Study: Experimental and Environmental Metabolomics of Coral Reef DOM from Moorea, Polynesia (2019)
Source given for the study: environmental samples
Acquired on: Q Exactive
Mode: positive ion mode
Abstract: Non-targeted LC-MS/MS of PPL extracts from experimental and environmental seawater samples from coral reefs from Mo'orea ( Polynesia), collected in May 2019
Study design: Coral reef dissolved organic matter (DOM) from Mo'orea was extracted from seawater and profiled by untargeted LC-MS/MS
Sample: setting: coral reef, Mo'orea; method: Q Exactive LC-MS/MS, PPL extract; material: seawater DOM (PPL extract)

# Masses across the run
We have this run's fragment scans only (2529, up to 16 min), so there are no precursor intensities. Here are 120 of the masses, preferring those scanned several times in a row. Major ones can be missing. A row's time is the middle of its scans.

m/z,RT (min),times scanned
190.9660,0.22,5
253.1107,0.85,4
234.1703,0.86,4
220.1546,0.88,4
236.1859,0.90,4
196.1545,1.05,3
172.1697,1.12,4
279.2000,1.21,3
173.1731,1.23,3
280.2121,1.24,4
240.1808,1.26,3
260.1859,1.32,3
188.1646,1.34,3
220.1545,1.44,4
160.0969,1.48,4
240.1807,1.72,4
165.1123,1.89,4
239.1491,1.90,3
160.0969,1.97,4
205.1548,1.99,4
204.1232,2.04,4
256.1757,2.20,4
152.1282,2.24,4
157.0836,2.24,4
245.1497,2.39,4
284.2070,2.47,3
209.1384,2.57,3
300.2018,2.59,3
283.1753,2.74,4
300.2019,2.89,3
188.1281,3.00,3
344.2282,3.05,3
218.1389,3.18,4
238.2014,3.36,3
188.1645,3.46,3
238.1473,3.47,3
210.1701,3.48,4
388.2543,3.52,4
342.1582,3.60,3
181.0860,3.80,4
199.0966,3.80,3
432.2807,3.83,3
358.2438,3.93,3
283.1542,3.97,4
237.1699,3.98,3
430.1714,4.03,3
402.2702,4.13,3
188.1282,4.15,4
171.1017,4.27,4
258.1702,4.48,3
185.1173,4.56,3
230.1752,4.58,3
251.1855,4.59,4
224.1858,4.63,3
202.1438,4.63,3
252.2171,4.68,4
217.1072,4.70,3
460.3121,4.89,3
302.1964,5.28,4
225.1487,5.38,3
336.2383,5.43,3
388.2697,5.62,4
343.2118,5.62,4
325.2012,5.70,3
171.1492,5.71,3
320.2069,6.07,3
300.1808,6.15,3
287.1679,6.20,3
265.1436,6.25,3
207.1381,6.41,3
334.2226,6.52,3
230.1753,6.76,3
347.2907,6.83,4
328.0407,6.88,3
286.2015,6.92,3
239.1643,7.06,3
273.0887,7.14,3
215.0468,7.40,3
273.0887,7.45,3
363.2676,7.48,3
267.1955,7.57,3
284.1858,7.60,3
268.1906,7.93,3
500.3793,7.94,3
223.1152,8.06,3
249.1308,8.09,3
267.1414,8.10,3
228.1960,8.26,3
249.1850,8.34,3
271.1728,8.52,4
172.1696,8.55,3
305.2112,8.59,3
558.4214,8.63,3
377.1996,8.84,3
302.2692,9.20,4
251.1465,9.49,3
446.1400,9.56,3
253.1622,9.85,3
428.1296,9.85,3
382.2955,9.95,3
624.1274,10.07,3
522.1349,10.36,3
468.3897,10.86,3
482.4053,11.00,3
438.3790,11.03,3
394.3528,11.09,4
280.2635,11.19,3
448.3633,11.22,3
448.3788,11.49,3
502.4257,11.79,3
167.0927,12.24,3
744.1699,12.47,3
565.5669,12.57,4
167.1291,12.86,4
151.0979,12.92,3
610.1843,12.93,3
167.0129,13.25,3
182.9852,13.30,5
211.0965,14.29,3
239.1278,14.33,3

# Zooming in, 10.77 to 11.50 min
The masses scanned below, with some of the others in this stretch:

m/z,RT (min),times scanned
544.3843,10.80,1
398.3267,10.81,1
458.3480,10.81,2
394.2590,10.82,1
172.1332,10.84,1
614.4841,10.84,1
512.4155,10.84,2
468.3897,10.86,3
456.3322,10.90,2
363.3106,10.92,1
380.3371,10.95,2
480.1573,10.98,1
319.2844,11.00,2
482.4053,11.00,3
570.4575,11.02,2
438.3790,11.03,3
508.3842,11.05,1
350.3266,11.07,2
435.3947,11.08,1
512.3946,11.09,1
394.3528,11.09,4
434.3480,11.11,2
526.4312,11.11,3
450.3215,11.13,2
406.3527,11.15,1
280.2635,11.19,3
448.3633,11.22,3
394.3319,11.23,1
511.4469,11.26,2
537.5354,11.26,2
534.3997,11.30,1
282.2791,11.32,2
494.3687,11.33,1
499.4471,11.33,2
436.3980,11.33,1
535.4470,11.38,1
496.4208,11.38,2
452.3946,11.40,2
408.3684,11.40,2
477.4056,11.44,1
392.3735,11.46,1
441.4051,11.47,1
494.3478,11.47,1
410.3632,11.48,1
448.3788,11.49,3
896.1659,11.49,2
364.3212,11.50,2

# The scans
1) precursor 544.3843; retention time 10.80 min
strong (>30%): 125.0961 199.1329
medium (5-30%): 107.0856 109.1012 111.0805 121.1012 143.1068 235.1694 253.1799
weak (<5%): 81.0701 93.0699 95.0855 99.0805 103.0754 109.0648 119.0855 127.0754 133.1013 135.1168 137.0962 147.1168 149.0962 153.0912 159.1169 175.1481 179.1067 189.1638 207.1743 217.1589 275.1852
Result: Ion C29H54NO8+, likely [M+NH4]+ of C29H50O8; structure open. Confidence 0.94.
Annotated peaks:
93.0699 C7H9+
107.0856 C8H11+
109.1012 C8H13+
111.0805 C7H11O+
125.0961 C8H13O+
143.1068 C8H15O2+
149.0962 C10H13O+
199.1329 C11H19O3+
217.1589 C15H21O+
235.1694 C15H23O2+
253.1799 C15H25O3+
275.1852 C14H27O5+

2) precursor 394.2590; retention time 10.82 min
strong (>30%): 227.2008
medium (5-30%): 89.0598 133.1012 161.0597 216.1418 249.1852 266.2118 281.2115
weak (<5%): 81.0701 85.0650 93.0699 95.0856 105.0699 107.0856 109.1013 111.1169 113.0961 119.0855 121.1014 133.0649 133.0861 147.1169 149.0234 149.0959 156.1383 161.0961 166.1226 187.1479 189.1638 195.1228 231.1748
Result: The ion is C22H36NO5+. A better scan would help confirm this. Confidence 0.95.
Annotated peaks:
95.0856 C7H11+
133.1012 C10H13+
147.1169 C11H15+
161.0597 C10H9O2+
195.1228 C8H19O5+
227.2008 C14H27O2+
249.1852 C16H25O2+
266.2118 C16H28NO2+
281.2115 C17H29O3+

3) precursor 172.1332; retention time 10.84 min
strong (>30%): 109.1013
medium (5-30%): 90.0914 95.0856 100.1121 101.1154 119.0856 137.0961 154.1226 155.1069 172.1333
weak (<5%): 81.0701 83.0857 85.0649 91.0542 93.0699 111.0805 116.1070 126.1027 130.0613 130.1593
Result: The ion is C9H18NO2+. Confidence 1.00.
Annotated peaks:
81.0701 C6H9+ loss of C3H9NO2
83.0857 C6H11+ loss of C3H7NO2
95.0856 C7H11+ loss of C2H7NO2
109.1013 C8H13+ loss of CH5NO2
119.0856 C9H11+ loss of 2 H2O + NH3
137.0961 C9H13O+ loss of H2O + NH3
154.1226 C9H16NO+ loss of H2O
155.1069 C9H15O2+ loss of NH3
172.1333 C9H18NO2+ (precursor)

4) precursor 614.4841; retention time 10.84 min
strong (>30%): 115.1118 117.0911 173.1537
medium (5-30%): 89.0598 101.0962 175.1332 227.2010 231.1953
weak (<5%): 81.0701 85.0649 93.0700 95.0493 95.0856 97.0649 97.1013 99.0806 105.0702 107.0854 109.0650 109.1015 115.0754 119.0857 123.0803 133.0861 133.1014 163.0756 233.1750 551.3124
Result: Ion C31H68NO10+, likely [M+NH4]+ of C31H64O10; structure open. Confidence 0.95. Class: Organooxygen compounds.
Annotated peaks:
89.0598 C4H9O2+
97.1013 C7H13+
101.0962 C6H13O+
115.1118 C7H15O+
117.0911 C6H13O2+
133.0861 C6H13O3+
173.1537 C10H21O2+
175.1332 C9H19O3+
227.2010 C14H27O2+
231.1953 C13H27O3+
Ranked candidates for C31H64O10 [M+NH4]+:
CCCCOCC(C)OCC(C)OCC(C)OCC(C)OCC(C)OCC(C)OCC(C)OCC(C)OCC(C)O 0.43
CCCCOC(C)COC(C)COC(C)COC(C)COC(C)COC(C)COC(C)COC(C)COC(C)CO 0.14
none of these 0.43

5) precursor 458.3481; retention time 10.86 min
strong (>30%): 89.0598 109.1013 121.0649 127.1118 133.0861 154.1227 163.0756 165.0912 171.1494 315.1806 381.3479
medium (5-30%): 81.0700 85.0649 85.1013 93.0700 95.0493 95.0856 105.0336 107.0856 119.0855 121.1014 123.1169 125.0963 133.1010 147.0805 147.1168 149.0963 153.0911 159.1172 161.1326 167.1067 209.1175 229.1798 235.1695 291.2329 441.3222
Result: The ion is C25H48NO6+. Confidence 1.00.
Annotated peaks:
81.0700 C6H9+
85.0649 C5H9O+
85.1013 C6H13+
93.0700 C7H9+
95.0493 C6H7O+
95.0856 C7H11+
105.0336 C7H5O+
107.0856 C8H11+
109.1013 C8H13+
119.0855 C9H11+
121.0649 C8H9O+
123.1169 C9H15+
125.0963 C8H13O+
127.1118 C8H15O+
133.1010 C10H13+
147.0805 C10H11O+
147.1168 C11H15+
149.0963 C10H13O+
153.0911 C9H13O2+
154.1227 C9H16NO+
159.1172 C12H15+
161.1326 C12H17+
163.0756 C10H11O2+
165.0912 C10H13O2+
167.1067 C10H15O2+
209.1175 C12H17O3+
229.1798 C13H25O3+
235.1695 C15H23O2+
315.1806 C16H27O6+
441.3222 C25H45O6+ loss of NH3

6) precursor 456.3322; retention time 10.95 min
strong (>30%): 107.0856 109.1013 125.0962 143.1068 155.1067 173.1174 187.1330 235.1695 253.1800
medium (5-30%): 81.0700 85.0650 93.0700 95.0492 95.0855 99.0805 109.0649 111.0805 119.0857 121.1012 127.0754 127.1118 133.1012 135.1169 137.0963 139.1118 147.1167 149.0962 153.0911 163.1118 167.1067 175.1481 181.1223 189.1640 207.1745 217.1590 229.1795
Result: The ion is C25H46NO6+. Confidence 0.99.
Annotated peaks:
81.0700 C6H9+
85.0650 C5H9O+
93.0700 C7H9+
95.0492 C6H7O+
95.0855 C7H11+
99.0805 C6H11O+
107.0856 C8H11+
109.0649 C7H9O+
109.1013 C8H13+
111.0805 C7H11O+
119.0857 C9H11+
125.0962 C8H13O+
127.0754 C7H11O2+
127.1118 C8H15O+
133.1012 C10H13+
135.1169 C10H15+
137.0963 C9H13O+
139.1118 C9H15O+
143.1068 C8H15O2+
147.1167 C11H15+
149.0962 C10H13O+
153.0911 C9H13O2+
155.1067 C9H15O2+
163.1118 C11H15O+
167.1067 C10H15O2+
173.1174 C9H17O3+
175.1481 C13H19+
181.1223 C11H17O2+
187.1330 C10H19O3+
189.1640 C14H21+
207.1745 C14H23O+
217.1590 C15H21O+
229.1795 C13H25O3+
235.1695 C15H23O2+
253.1800 C15H25O3+

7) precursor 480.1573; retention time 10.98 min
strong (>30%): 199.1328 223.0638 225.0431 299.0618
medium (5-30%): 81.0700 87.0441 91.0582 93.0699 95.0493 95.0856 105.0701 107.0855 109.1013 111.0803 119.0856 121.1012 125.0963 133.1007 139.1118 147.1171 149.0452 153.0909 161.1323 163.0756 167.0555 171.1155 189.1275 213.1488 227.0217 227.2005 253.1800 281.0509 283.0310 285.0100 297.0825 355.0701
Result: Small ions: 161.1323 C12H17+, 147.1171 C11H15+, 139.1118 C9H15O+, 125.0963 C8H13O+, 119.0856 C9H11+, 111.0803 C7H11O+, 109.1013 C8H13+, 107.0855 C8H11+, 105.0701 C8H9+, 95.0856 C7H11+, 95.0493 C6H7O+, 93.0699 C7H9+, 87.0441 C4H7O2+, 81.0700 C6H9+.

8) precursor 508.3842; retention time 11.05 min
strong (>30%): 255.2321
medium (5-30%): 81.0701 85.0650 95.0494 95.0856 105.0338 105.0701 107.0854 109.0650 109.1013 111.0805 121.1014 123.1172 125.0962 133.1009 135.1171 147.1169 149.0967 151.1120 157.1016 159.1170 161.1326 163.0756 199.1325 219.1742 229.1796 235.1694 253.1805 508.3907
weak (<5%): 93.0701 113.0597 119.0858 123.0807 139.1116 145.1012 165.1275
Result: Ion formula probably C26H54NO8+. Confidence 0.56.
Annotated peaks:
81.0701 C6H9+
85.0650 C5H9O+
93.0701 C7H9+
95.0494 C6H7O+
95.0856 C7H11+
105.0338 C7H5O+
105.0701 C8H9+
107.0854 C8H11+
109.0650 C7H9O+
109.1013 C8H13+
111.0805 C7H11O+
113.0597 C6H9O2+
119.0858 C9H11+
123.0807 C8H11O+
123.1172 C9H15+
125.0962 C8H13O+
133.1009 C10H13+
135.1171 C10H15+
139.1116 C9H15O+
145.1012 C11H13+
147.1169 C11H15+
149.0967 C10H13O+
151.1120 C10H15O+
157.1016 C12H13+
159.1170 C12H15+
161.1326 C12H17+
163.0756 C10H11O2+
165.1275 C11H17O+
199.1325 C11H19O3+
219.1742 C15H23O+
229.1796 C13H25O3+
235.1694 C15H23O2+
253.1805 C15H25O3+
255.2321 C16H31O2+
508.3907 C26H54NO8+ (precursor)

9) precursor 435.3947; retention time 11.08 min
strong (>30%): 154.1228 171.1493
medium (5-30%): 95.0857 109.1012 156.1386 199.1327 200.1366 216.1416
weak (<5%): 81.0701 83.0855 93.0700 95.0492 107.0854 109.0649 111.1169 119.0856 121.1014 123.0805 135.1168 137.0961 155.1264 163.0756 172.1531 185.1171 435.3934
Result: Ion formula probably C27H51N2O2+. Confidence 0.65.
Annotated peaks:
95.0857 C7H11+
109.1012 C8H13+
119.0856 C9H11+
137.0961 C9H13O+
154.1228 C9H16NO+
156.1386 C9H18NO+
171.1493 C9H19N2O+
435.3934 C27H51N2O2+ (precursor)

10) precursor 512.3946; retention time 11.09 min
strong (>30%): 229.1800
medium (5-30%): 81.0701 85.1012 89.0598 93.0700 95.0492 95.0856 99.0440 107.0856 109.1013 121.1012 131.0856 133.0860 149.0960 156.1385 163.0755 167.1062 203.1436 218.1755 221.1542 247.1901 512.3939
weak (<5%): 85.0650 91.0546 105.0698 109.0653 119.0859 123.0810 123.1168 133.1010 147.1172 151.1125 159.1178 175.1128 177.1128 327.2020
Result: Ion formula probably C29H54NO6+. Confidence 0.88.
Annotated peaks:
81.0701 C6H9+
85.0650 C5H9O+
85.1012 C6H13+
93.0700 C7H9+
95.0492 C6H7O+
95.0856 C7H11+
99.0440 C5H7O2+
105.0698 C8H9+
107.0856 C8H11+
109.1013 C8H13+
123.1168 C9H15+
131.0856 C10H11+
133.1010 C10H13+
147.1172 C11H15+
149.0960 C10H13O+
156.1385 C9H18NO+
163.0755 C10H11O2+
167.1062 C10H15O2+
203.1436 C14H19O+
218.1755 C11H24NO3+
221.1542 C14H21O2+
229.1800 C13H25O3+
247.1901 C13H27O4+
512.3939 C29H54NO6+ (precursor)

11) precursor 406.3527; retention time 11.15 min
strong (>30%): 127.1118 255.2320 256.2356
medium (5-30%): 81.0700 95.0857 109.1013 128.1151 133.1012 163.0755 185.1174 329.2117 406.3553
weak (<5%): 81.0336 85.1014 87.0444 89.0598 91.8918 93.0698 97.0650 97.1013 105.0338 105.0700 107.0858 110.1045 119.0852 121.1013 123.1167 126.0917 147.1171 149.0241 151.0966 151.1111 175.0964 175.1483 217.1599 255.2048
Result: Ion formula probably C22H48NO5+. Another ion of the same compound would help confirm this. Much of the strong signal is not assigned to this ion.

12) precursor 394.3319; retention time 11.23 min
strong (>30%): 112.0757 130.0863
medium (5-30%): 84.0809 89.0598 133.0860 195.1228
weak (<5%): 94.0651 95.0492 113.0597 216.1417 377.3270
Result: Ion C24H44NO3+, likely [M+H]+ of C24H43NO3; structure open. Confidence 0.85.
Annotated peaks:
84.0809 C5H10N+
112.0757 C6H10NO+
130.0863 C6H12NO2+

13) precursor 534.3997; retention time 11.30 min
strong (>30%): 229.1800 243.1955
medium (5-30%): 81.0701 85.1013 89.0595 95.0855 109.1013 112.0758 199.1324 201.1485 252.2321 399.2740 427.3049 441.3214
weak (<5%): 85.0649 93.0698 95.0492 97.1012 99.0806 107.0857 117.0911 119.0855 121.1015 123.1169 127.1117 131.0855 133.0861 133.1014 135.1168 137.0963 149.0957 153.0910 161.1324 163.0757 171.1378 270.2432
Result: Ion formula probably C28H56NO8+. Confidence 0.72.
Annotated peaks:
81.0701 C6H9+
85.1013 C6H13+
95.0855 C7H11+
109.1013 C8H13+
163.0757 C10H11O2+
199.1324 C11H19O3+
201.1485 C11H21O3+
229.1800 C13H25O3+
243.1955 C14H27O3+
252.2321 C16H30NO+
441.3214 C25H45O6+

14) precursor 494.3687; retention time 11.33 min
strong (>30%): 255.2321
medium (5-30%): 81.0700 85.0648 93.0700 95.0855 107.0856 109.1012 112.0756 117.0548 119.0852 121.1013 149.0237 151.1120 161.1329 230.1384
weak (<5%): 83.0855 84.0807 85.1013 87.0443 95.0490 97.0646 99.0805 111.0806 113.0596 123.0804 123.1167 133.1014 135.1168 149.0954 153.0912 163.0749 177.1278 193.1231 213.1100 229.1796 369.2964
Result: Ion formula probably C25H52NO8+. Confidence 0.54.
Annotated peaks:
81.0700 C6H9+
83.0855 C6H11+
84.0807 C5H10N+
85.0648 C5H9O+
87.0443 C4H7O2+
93.0700 C7H9+
95.0490 C6H7O+
95.0855 C7H11+
107.0856 C8H11+
109.1012 C8H13+
111.0806 C7H11O+
112.0756 C6H10NO+
117.0548 C5H9O3+
119.0852 C9H11+
123.0804 C8H11O+
133.1014 C10H13+
149.0237 C8H5O3+
149.0954 C10H13O+
151.1120 C10H15O+
161.1329 C12H17+
229.1796 C13H25O3+
230.1384 C11H20NO4+
255.2321 C16H31O2+

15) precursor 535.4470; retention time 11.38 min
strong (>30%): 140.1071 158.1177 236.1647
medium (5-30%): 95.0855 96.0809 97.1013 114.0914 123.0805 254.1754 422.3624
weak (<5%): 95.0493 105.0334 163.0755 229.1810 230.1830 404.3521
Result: The ion is C32H59N2O4+. Confidence 0.96.
Annotated peaks:
95.0855 C7H11+
96.0809 C6H10N+
97.1013 C7H13+
114.0914 C6H12NO+
123.0805 C8H11O+
140.1071 C8H14NO+
158.1177 C8H16NO2+
236.1647 C14H22NO2+
254.1754 C14H24NO3+
404.3521 C26H46NO2+
422.3624 C26H48NO3+

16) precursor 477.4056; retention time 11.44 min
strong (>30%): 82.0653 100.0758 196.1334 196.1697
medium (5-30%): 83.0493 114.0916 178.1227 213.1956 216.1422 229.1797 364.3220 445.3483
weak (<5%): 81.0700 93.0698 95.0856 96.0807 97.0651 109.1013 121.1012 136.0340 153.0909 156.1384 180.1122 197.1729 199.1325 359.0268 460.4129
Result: Candidate ion formulas, none certain: C29H53N2O3+ 0.74. The first would be C29H52N2O3 as [M+H]+. Assuming C29H53N2O3+: fragment formulas: 364.3220 C23H42NO2+, 229.1797 C13H25O3+, 213.1956 C12H25N2O+, 196.1697 C12H22NO+, 196.1334 C11H18NO2+, 178.1227 C11H16NO+, 156.1384 C9H18NO+, 114.0916 C6H12NO+, 100.0758 C5H10NO+, 83.0493 C5H7O+, 82.0653 C5H8N+.

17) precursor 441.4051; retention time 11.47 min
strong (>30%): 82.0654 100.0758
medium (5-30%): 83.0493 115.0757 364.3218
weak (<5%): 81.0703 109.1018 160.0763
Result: Ion formula probably C26H53N2O3+. Confidence 0.59.
Annotated peaks:
82.0654 C5H8N+
83.0493 C5H7O+
100.0758 C5H10NO+
115.0757 C6H11O2+
364.3218 C23H42NO2+

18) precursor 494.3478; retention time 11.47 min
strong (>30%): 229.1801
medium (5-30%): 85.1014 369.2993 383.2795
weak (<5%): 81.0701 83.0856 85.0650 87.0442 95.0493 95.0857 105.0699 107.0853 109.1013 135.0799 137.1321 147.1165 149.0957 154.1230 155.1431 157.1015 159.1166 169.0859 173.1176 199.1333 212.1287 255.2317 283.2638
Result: Level 4: C28H48NO6+.
Annotated peaks:
85.1014 C6H13+
109.1013 C8H13+
229.1801 C13H25O3+
255.2317 C16H31O2+
369.2993 C22H41O4+
383.2795 C22H39O5+

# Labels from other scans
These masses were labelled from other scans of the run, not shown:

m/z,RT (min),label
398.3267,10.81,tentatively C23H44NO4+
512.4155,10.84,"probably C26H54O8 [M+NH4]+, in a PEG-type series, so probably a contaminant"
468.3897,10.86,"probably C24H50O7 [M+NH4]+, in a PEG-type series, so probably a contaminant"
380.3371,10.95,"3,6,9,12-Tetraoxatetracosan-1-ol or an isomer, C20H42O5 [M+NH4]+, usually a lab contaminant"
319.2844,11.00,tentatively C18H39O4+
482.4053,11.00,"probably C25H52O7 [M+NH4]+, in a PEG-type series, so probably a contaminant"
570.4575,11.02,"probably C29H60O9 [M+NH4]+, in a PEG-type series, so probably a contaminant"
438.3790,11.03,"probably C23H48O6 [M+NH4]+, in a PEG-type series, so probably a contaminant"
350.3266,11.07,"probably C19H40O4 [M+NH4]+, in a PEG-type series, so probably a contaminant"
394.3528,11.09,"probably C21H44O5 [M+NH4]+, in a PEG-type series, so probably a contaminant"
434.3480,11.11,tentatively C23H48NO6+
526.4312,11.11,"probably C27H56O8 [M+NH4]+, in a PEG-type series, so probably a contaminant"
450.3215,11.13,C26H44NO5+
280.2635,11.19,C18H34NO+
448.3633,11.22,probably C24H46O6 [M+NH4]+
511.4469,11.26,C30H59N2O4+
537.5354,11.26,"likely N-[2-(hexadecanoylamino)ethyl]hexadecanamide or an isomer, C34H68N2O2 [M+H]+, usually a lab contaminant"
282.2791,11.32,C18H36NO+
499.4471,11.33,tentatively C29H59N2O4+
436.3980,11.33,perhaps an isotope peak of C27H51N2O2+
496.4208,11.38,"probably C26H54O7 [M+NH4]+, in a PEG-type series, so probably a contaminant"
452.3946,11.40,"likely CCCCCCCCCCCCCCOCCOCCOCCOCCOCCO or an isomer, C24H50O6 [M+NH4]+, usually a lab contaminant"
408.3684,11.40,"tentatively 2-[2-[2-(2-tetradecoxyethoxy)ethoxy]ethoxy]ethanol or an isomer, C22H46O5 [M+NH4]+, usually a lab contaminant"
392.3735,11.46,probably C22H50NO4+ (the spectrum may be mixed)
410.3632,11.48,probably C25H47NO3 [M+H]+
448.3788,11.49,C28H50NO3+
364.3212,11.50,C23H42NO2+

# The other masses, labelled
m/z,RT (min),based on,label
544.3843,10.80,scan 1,probably C29H50O8 [M+NH4]+
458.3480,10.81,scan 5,"C25H48NO6+, in a PEG-type series, so probably a contaminant"
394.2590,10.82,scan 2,probably C22H36NO5+
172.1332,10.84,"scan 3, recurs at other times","C9H18NO2+ (perhaps background, or a peak's tail)"
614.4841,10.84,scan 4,"probably C31H64O10 [M+NH4]+, in a PEG-type series, so probably a contaminant"
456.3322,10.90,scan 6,C25H46NO6+
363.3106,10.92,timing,"probably [M+H]+ of the molecule that gives 380.3371 (3,6,9,12-Tetraoxatetracosan-1-ol or an isomer), usually a lab contaminant"
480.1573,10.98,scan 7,not assigned
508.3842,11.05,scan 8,tentatively C26H54NO8+
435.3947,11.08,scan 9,tentatively C27H51N2O2+
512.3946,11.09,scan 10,tentatively C29H54NO6+
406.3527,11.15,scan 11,tentatively C22H48NO5+ (the spectrum may be mixed)
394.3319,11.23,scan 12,probably C24H43NO3 [M+H]+
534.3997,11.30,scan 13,tentatively C28H56NO8+
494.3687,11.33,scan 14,tentatively C25H52NO8+
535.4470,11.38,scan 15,C32H59N2O4+
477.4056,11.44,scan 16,not assigned
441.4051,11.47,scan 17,tentatively C26H53N2O3+
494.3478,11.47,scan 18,C28H48NO6+
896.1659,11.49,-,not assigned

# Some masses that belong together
- At 10.95 min, 2 masses probably come from one molecule, 3,6,9,12-Tetraoxatetracosan-1-ol or an isomer (C20H42O5), usually a lab contaminant: 380.3371 [M+NH4]+ and 363.3106 [M+H]+.